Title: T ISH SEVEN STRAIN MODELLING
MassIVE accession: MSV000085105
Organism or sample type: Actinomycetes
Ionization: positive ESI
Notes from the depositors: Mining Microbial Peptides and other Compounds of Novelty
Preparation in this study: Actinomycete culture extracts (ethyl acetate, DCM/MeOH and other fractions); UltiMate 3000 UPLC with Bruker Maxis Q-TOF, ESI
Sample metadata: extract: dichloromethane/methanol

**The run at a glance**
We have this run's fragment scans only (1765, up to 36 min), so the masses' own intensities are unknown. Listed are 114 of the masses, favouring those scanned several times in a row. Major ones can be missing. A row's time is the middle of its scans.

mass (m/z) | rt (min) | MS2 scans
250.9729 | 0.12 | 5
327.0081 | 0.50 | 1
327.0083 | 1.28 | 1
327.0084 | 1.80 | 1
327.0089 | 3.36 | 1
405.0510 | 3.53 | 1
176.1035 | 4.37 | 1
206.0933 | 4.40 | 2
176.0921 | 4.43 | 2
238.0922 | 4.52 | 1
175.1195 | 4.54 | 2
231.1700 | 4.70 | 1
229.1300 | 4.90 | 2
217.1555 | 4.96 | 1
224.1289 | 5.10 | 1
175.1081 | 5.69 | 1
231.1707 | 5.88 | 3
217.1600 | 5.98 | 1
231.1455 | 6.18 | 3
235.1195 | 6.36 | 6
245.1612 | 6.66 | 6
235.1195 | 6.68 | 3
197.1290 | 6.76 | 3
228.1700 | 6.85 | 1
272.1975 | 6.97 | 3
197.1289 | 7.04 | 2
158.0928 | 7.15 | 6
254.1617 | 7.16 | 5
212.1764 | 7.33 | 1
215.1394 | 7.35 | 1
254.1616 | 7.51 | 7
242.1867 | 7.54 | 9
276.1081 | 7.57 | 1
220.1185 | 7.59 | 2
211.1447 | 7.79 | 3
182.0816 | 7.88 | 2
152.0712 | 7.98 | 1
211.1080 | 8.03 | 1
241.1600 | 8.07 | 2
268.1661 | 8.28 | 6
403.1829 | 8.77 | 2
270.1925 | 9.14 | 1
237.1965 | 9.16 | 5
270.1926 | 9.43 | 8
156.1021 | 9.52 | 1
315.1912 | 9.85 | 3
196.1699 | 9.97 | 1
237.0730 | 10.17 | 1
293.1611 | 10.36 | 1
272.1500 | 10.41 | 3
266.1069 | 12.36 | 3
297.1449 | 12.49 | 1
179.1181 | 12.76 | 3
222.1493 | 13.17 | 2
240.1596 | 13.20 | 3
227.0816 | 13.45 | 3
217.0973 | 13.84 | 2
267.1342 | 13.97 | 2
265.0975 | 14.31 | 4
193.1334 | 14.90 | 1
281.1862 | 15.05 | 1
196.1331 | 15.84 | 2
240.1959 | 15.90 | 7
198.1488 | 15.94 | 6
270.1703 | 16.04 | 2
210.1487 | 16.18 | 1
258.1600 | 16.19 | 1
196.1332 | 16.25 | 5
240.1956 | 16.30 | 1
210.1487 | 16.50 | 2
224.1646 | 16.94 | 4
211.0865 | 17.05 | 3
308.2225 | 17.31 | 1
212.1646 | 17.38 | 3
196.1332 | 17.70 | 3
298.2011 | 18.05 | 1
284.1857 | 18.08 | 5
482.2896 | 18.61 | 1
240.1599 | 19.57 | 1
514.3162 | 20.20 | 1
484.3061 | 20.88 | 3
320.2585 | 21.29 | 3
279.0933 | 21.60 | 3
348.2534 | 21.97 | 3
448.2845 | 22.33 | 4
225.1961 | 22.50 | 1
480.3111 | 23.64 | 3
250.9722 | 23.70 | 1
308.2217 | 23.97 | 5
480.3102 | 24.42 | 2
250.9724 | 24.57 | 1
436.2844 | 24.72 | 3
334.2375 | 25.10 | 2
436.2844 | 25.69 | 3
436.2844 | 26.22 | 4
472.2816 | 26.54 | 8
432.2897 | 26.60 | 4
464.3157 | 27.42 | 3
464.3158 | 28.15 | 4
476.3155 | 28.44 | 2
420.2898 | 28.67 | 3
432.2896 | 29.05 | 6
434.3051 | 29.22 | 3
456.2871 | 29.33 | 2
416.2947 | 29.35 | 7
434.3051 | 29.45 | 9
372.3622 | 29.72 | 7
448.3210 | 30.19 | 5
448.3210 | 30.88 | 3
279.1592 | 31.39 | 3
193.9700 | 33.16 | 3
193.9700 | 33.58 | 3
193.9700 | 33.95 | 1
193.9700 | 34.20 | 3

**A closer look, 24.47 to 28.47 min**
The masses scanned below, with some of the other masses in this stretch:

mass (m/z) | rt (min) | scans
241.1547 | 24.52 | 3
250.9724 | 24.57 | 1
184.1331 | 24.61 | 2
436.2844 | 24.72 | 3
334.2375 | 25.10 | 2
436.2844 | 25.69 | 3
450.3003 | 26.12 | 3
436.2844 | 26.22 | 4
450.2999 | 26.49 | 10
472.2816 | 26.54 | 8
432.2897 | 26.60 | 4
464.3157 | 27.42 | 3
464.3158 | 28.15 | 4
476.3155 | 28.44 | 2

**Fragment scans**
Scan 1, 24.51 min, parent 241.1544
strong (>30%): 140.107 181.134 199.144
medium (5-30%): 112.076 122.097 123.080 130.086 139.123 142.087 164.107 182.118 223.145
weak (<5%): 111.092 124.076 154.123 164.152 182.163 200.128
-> Composition C12H21N2O3+; not identified further.
Fragment ions: 223.145 = C12H19N2O2+ (H2O lost) | 199.144 = C10H19N2O2+ (C2H2O lost) | 182.118 = C10H16NO2+ (C2H5NO lost) | 181.134 = C10H17N2O+ (C2H4O2 lost) | 164.107 = C10H14NO+ (C2H7NO2 lost) | 142.087 = C7H12NO2+ (C5H9NO lost) | 139.123 = C8H15N2+ (C4H6O3 lost) | 130.086 = C6H12NO2+ (C6H9NO lost) | 123.080 = C8H11O+ (C4H10N2O2 lost) | 122.097 = C8H12N+ (C4H9NO3 lost) | 112.076 = C6H10NO+ (C6H11NO2 lost)

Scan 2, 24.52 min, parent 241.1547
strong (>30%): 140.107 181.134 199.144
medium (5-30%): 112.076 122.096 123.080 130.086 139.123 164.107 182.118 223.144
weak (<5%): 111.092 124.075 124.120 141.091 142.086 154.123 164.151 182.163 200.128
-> Composition C12H21N2O3+; not identified further.
Fragment ions: 223.144 = C12H19N2O2+ (H2O lost) | 199.144 = C10H19N2O2+ (C2H2O lost) | 182.118 = C10H16NO2+ (C2H5NO lost) | 181.134 = C10H17N2O+ (C2H4O2 lost) | 164.107 = C10H14NO+ (C2H7NO2 lost) | 142.086 = C7H12NO2+ (C5H9NO lost) | 139.123 = C8H15N2+ (C4H6O3 lost) | 130.086 = C6H12NO2+ (C6H9NO lost) | 123.080 = C8H11O+ (C4H10N2O2 lost) | 122.096 = C8H12N+ (C4H9NO3 lost) | 112.076 = C6H10NO+ (C6H11NO2 lost)

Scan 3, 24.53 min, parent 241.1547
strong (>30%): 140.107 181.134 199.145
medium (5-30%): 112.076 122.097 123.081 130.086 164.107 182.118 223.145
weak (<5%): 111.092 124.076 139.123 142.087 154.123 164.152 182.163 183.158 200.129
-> Composition C12H21N2O3+; not identified further.
Fragment ions: 223.145 = C12H19N2O2+ (H2O lost) | 199.145 = C10H19N2O2+ (C2H2O lost) | 182.118 = C10H16NO2+ (C2H5NO lost) | 181.134 = C10H17N2O+ (C2H4O2 lost) | 164.107 = C10H14NO+ (C2H7NO2 lost) | 142.087 = C7H12NO2+ (C5H9NO lost) | 139.123 = C8H15N2+ (C4H6O3 lost) | 130.086 = C6H12NO2+ (C6H9NO lost) | 123.081 = C8H11O+ (C4H10N2O2 lost) | 122.097 = C8H12N+ (C4H9NO3 lost) | 112.076 = C6H10NO+ (C6H11NO2 lost)

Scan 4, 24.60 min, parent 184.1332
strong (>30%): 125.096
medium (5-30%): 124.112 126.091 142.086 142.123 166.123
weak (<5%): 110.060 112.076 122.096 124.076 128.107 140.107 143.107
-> Composition C10H18NO2+; not identified further.
Fragment ions: 166.123 = C10H16NO+ (H2O lost) | 142.123 = C8H16NO+ (C2H2O lost) | 142.086 = C7H12NO2+ (C3H6 lost) | 126.091 = C7H12NO+ (C3H6O lost) | 125.096 = C8H13O+ (C2H5NO lost) | 124.112 = C8H14N+ (C2H4O2 lost)

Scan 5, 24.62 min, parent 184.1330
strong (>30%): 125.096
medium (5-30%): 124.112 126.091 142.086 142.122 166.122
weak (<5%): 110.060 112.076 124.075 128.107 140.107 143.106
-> Composition C10H18NO2+; not identified further.
Fragment ions: 166.122 = C10H16NO+ (H2O lost) | 142.122 = C8H16NO+ (C2H2O lost) | 142.086 = C7H12NO2+ (C3H6 lost) | 126.091 = C7H12NO+ (C3H6O lost) | 125.096 = C8H13O+ (C2H5NO lost) | 124.112 = C8H14N+ (C2H4O2 lost) | 112.076 = C6H10NO+ (C4H8O lost)

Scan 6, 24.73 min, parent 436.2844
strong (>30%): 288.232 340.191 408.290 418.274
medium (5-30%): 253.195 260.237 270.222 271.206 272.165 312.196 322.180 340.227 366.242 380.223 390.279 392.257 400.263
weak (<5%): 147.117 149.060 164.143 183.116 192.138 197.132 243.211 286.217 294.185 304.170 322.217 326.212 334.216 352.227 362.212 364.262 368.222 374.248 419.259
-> Composition C28H38NO3+; not identified further.
Fragment ions: 418.274 = C28H36NO2+ (H2O lost) | 408.290 = C27H38NO2+ (CO lost) | 400.263 = C28H34NO+ (2 H2O lost) | 392.257 = C26H34NO2+ (C2H4O lost) | 390.279 = C27H36NO+ (CH2O2 lost) | 380.223 = C24H30NO3+ (C4H8 lost) | 368.222 = C23H30NO3+ (C5H8 lost) | 366.242 = C24H32NO2+ (C4H6O lost) | 340.227 = C22H30NO2+ (C6H8O lost) | 340.191 = C21H26NO3+ (C7H12 lost) | 326.212 = C21H28NO2+ (C7H10O lost) | 322.217 = C22H28NO+ (C6H10O2 lost) | 322.180 = C21H24NO2+ (C7H14O lost) | 312.196 = C20H26NO2+ (C8H12O lost) | 288.232 = C19H30NO+ (C9H8O2 lost) | 272.165 = C17H22NO2+ (C11H16O lost) | 271.206 = C19H27O+ (C9H11NO2 lost) | 270.222 = C19H28N+ (C9H10O3 lost) | 260.237 = C18H30N+ (C10H8O3 lost) | 253.195 = C19H25+ (C9H13NO3 lost)

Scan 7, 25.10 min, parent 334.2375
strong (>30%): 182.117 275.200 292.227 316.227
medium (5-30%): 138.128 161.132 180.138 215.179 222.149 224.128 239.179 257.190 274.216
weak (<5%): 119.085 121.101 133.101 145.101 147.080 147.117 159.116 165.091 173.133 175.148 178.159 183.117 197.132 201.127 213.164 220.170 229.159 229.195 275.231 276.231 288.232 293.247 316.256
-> Composition C20H32NO3+; not identified further.
Fragment ions: 316.227 = C20H30NO2+ (H2O lost) | 292.227 = C18H30NO2+ (C2H2O lost) | 275.200 = C18H27O2+ (C2H5NO lost) | 274.216 = C18H28NO+ (C2H4O2 lost) | 257.190 = C18H25O+ (C2H7NO2 lost) | 239.179 = C18H23+ | 224.128 = C12H18NO3+ (C8H14 lost) | 222.149 = C13H20NO2+ (C7H12O lost) | 220.170 = C14H22NO+ (C6H10O2 lost) | 215.179 = C16H23+ (C4H9NO3 lost) | 182.117 = C10H16NO2+ (C10H16O lost) | 180.138 = C11H18NO+ (C9H14O2 lost) | 161.132 = C12H17+ (C8H15NO3 lost) | 138.128 = C9H16N+ (C11H16O3 lost) | 121.101 = C9H13+ | 119.085 = C9H11+

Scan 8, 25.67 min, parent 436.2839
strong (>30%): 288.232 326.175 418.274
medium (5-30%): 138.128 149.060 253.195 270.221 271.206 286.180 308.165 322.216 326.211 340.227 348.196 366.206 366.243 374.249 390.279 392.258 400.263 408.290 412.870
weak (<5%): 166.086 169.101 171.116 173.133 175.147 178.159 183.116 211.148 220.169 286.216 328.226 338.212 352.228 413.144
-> Composition C28H38NO3+; not identified further.
Fragment ions: 418.274 = C28H36NO2+ (H2O lost) | 408.290 = C27H38NO2+ (CO lost) | 400.263 = C28H34NO+ (2 H2O lost) | 392.258 = C26H34NO2+ (C2H4O lost) | 390.279 = C27H36NO+ (CH2O2 lost) | 374.249 = C26H32NO+ (C2H6O2 lost) | 366.243 = C24H32NO2+ (C4H6O lost) | 366.206 = C23H28NO3+ (C5H10 lost) | 348.196 = C23H26NO2+ (C5H12O lost) | 340.227 = C22H30NO2+ (C6H8O lost) | 338.212 = C22H28NO2+ (C6H10O lost) | 326.211 = C21H28NO2+ (C7H10O lost) | 326.175 = C20H24NO3+ (C8H14 lost) | 322.216 = C22H28NO+ (C6H10O2 lost) | 308.165 = C20H22NO2+ (C8H16O lost) | 288.232 = C19H30NO+ (C9H8O2 lost) | 286.216 = C19H28NO+ (C9H10O2 lost) | 286.180 = C18H24NO2+ (C10H14O lost) | 271.206 = C19H27O+ (C9H11NO2 lost) | 270.221 = C19H28N+ (C9H10O3 lost) | 253.195 = C19H25+ (C9H13NO3 lost) | 178.159 = C12H20N+ | 149.060 = C9H9O2+ | 138.128 = C9H16N+

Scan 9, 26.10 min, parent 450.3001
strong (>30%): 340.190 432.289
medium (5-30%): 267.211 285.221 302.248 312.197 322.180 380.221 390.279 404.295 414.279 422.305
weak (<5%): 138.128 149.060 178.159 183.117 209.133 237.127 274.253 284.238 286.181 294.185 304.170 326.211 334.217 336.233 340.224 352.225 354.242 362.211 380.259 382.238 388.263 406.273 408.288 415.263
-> Composition C29H40NO3+; not identified further.
Fragment ions: 432.289 = C29H38NO2+ (H2O lost) | 422.305 = C28H40NO2+ (CO lost) | 414.279 = C29H36NO+ (2 H2O lost) | 406.273 = C27H36NO2+ (C2H4O lost) | 404.295 = C28H38NO+ (CH2O2 lost) | 390.279 = C27H36NO+ (C2H4O2 lost) | 380.221 = C24H30NO3+ (C5H10 lost) | 354.242 = C23H32NO2+ (C6H8O lost) | 340.224 = C22H30NO2+ (C7H10O lost) | 340.190 = C21H26NO3+ (C8H14 lost) | 326.211 = C21H28NO2+ (C8H12O lost) | 322.180 = C21H24NO2+ (C8H16O lost) | 312.197 = C20H26NO2+ (C9H14O lost) | 302.248 = C20H32NO+ (C9H8O2 lost) | 285.221 = C20H29O+ (C9H11NO2 lost) | 274.253 = C19H32N+ (C10H8O3 lost) | 267.211 = C20H27+ (C9H13NO3 lost)

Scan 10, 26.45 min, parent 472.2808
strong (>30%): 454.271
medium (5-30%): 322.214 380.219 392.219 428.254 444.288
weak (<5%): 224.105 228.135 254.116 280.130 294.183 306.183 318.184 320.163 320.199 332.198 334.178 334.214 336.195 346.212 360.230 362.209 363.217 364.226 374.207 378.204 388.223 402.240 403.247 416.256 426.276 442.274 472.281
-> Ion C29H39NNaO3+, likely [M+Na]+ of C29H39NO3; structure open. This ion alone may not settle the call.
Fragment ions: 472.281 = precursor | 454.271 = C29H37NNaO2+ (H2O lost) | 444.288 = C28H39NNaO2+ (CO lost)

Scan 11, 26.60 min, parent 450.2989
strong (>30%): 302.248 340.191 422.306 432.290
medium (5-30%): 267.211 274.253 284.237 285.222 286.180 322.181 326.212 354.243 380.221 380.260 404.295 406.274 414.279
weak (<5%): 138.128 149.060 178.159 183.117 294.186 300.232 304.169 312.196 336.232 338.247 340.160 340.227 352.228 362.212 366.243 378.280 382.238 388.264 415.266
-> Ion C29H40NO3+, likely [M+H]+ of C29H39NO3; structure open.
Fragment ions: 432.290 = C29H38NO2+ (H2O lost) | 422.306 = C28H40NO2+ (CO lost) | 414.279 = C29H36NO+ (2 H2O lost) | 406.274 = C27H36NO2+ (C2H4O lost) | 404.295 = C28H38NO+ (CH2O2 lost) | 380.260 = C25H34NO2+ (C4H6O lost) | 380.221 = C24H30NO3+ (C5H10 lost) | 354.243 = C23H32NO2+ (C6H8O lost) | 340.191 = C21H26NO3+ (C8H14 lost) | 336.232 = C23H30NO+ (C6H10O2 lost) | 326.212 = C21H28NO2+ (C8H12O lost) | 322.181 = C21H24NO2+ (C8H16O lost) | 312.196 = C20H26NO2+ (C9H14O lost) | 302.248 = C20H32NO+ (C9H8O2 lost) | 286.180 = C18H24NO2+ (C11H16O lost) | 285.222 = C20H29O+ (C9H11NO2 lost) | 284.237 = C20H30N+ (C9H10O3 lost) | 274.253 = C19H32N+ (C10H8O3 lost) | 267.211 = C20H27+ (C9H13NO3 lost)

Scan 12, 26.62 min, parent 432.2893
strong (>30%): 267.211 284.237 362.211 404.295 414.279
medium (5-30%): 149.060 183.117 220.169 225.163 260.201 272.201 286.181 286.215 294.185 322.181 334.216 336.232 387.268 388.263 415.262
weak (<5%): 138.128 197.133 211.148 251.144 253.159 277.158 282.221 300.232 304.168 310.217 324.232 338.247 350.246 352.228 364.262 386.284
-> Composition C29H38NO2+; not identified further.
Fragment ions: 415.262 = C29H35O2+ (NH3 lost) | 414.279 = C29H36NO+ (H2O lost) | 404.295 = C28H38NO+ (CO lost) | 388.263 = C27H34NO+ (C2H4O lost) | 387.268 = C28H35O+ (CH3NO lost) | 362.211 = C24H28NO2+ (C5H10 lost) | 338.247 = C23H32NO+ (C6H6O lost) | 336.232 = C23H30NO+ (C6H8O lost) | 334.216 = C23H28NO+ (C6H10O lost) | 324.232 = C22H30NO+ (C7H8O lost) | 322.181 = C21H24NO2+ (C8H14 lost) | 310.217 = C21H28NO+ (C8H10O lost) | 294.185 = C20H24NO+ (C9H14O lost) | 286.215 = C19H28NO+ (C10H10O lost) | 286.181 = C18H24NO2+ (C11H14 lost) | 284.237 = C20H30N+ (C9H8O2 lost) | 272.201 = C18H26NO+ (C11H12O lost) | 267.211 = C20H27+ (C9H11NO2 lost) | 260.201 = C17H26NO+ (C12H12O lost) | 225.163 = C17H21+ | 220.169 = C14H22NO+ | 211.148 = C16H19+ | 197.133 = C15H17+ | 183.117 = C14H15+ | 149.060 = C9H9O2+

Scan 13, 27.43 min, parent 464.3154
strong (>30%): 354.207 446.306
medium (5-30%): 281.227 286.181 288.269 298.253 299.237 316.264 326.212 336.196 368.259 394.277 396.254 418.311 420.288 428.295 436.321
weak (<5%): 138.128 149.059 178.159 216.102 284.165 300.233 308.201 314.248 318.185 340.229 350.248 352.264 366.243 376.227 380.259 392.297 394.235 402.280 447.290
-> Composition C30H42NO3+; not identified further.
Fragment ions: 446.306 = C30H40NO2+ (H2O lost) | 436.321 = C29H42NO2+ (CO lost) | 428.295 = C30H38NO+ (2 H2O lost) | 420.288 = C28H38NO2+ (C2H4O lost) | 418.311 = C29H40NO+ (CH2O2 lost) | 396.254 = C25H34NO3+ (C5H8 lost) | 394.235 = C25H32NO3+ (C5H10 lost) | 368.259 = C24H34NO2+ (C6H8O lost) | 354.207 = C22H28NO3+ (C8H14 lost) | 336.196 = C22H26NO2+ (C8H16O lost) | 326.212 = C21H28NO2+ (C9H14O lost) | 316.264 = C21H34NO+ (C9H8O2 lost) | 299.237 = C21H31O+ (C9H11NO2 lost) | 298.253 = C21H32N+ (C9H10O3 lost) | 288.269 = C20H34N+ (C10H8O3 lost) | 286.181 = C18H24NO2+ (C12H18O lost) | 281.227 = C21H29+ (C9H13NO3 lost)

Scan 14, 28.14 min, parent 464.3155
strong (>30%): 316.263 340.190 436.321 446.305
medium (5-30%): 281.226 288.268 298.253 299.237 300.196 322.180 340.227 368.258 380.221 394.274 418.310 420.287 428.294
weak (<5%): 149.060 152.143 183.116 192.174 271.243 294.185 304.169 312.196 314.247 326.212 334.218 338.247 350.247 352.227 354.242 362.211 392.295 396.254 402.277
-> Composition C30H42NO3+; not identified further.
Fragment ions: 446.305 = C30H40NO2+ (H2O lost) | 436.321 = C29H42NO2+ (CO lost) | 428.294 = C30H38NO+ (2 H2O lost) | 420.287 = C28H38NO2+ (C2H4O lost) | 418.310 = C29H40NO+ (CH2O2 lost) | 394.274 = C26H36NO2+ (C4H6O lost) | 380.221 = C24H30NO3+ (C6H12 lost) | 368.258 = C24H34NO2+ (C6H8O lost) | 354.242 = C23H32NO2+ (C7H10O lost) | 350.247 = C24H32NO+ (C6H10O2 lost) | 340.227 = C22H30NO2+ (C8H12O lost) | 340.190 = C21H26NO3+ (C9H16 lost) | 322.180 = C21H24NO2+ (C9H18O lost) | 316.263 = C21H34NO+ (C9H8O2 lost) | 300.196 = C19H26NO2+ (C11H16O lost) | 299.237 = C21H31O+ (C9H11NO2 lost) | 298.253 = C21H32N+ (C9H10O3 lost) | 288.268 = C20H34N+ (C10H8O3 lost) | 281.226 = C21H29+ (C9H13NO3 lost) | 152.143 = C10H18N+

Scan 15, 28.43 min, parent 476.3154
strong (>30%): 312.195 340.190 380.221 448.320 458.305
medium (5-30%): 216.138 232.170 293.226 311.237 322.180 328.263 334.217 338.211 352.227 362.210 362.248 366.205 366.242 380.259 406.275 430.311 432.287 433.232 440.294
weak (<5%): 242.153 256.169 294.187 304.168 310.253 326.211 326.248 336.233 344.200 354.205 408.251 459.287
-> Composition C31H42NO3+; not identified further.
Fragment ions: 459.287 = C31H39O3+ (NH3 lost) | 458.305 = C31H40NO2+ (H2O lost) | 448.320 = C30H42NO2+ (CO lost) | 440.294 = C31H38NO+ (2 H2O lost) | 432.287 = C29H38NO2+ (C2H4O lost) | 430.311 = C30H40NO+ (CH2O2 lost) | 406.275 = C27H36NO2+ (C4H6O lost) | 380.259 = C25H34NO2+ (C6H8O lost) | 380.221 = C24H30NO3+ (C7H12 lost) | 366.242 = C24H32NO2+ (C7H10O lost) | 366.205 = C23H28NO3+ (C8H14 lost) | 362.248 = C25H32NO+ (C6H10O2 lost) | 362.210 = C24H28NO2+ (C7H14O lost) | 352.227 = C23H30NO2+ (C8H12O lost) | 340.190 = C21H26NO3+ (C10H16 lost) | 338.211 = C22H28NO2+ (C9H14O lost) | 334.217 = C23H28NO+ (C8H14O2 lost) | 328.263 = C22H34NO+ (C9H8O2 lost) | 322.180 = C21H24NO2+ (C10H18O lost) | 312.195 = C20H26NO2+ (C11H16O lost) | 311.237 = C22H31O+ (C9H11NO2 lost) | 293.226 = C22H29+ (C9H13NO3 lost) | 232.170 = C15H22NO+ | 216.138 = C14H18NO+

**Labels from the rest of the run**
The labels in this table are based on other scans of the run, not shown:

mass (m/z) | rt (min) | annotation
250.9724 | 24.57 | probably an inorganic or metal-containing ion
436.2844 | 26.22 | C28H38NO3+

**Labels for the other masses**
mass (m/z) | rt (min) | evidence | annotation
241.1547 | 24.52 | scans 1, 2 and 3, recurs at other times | C12H21N2O3+ (perhaps background, or a peak's tail)
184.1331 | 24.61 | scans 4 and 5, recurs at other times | C10H18NO2+ (perhaps background, or a peak's tail)
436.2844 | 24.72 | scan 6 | C28H38NO3+
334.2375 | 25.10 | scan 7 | C20H32NO3+
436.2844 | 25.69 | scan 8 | C28H38NO3+
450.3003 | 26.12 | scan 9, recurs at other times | C29H40NO3+ (perhaps background, or a peak's tail)
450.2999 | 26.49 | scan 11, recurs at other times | probably C29H39NO3 [M+H]+ (perhaps background, or a peak's tail)
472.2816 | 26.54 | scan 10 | probably C29H39NO3 [M+Na]+
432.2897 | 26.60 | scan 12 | C29H38NO2+
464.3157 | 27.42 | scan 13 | C30H42NO3+
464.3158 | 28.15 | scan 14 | C30H42NO3+
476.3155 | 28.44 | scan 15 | C31H42NO3+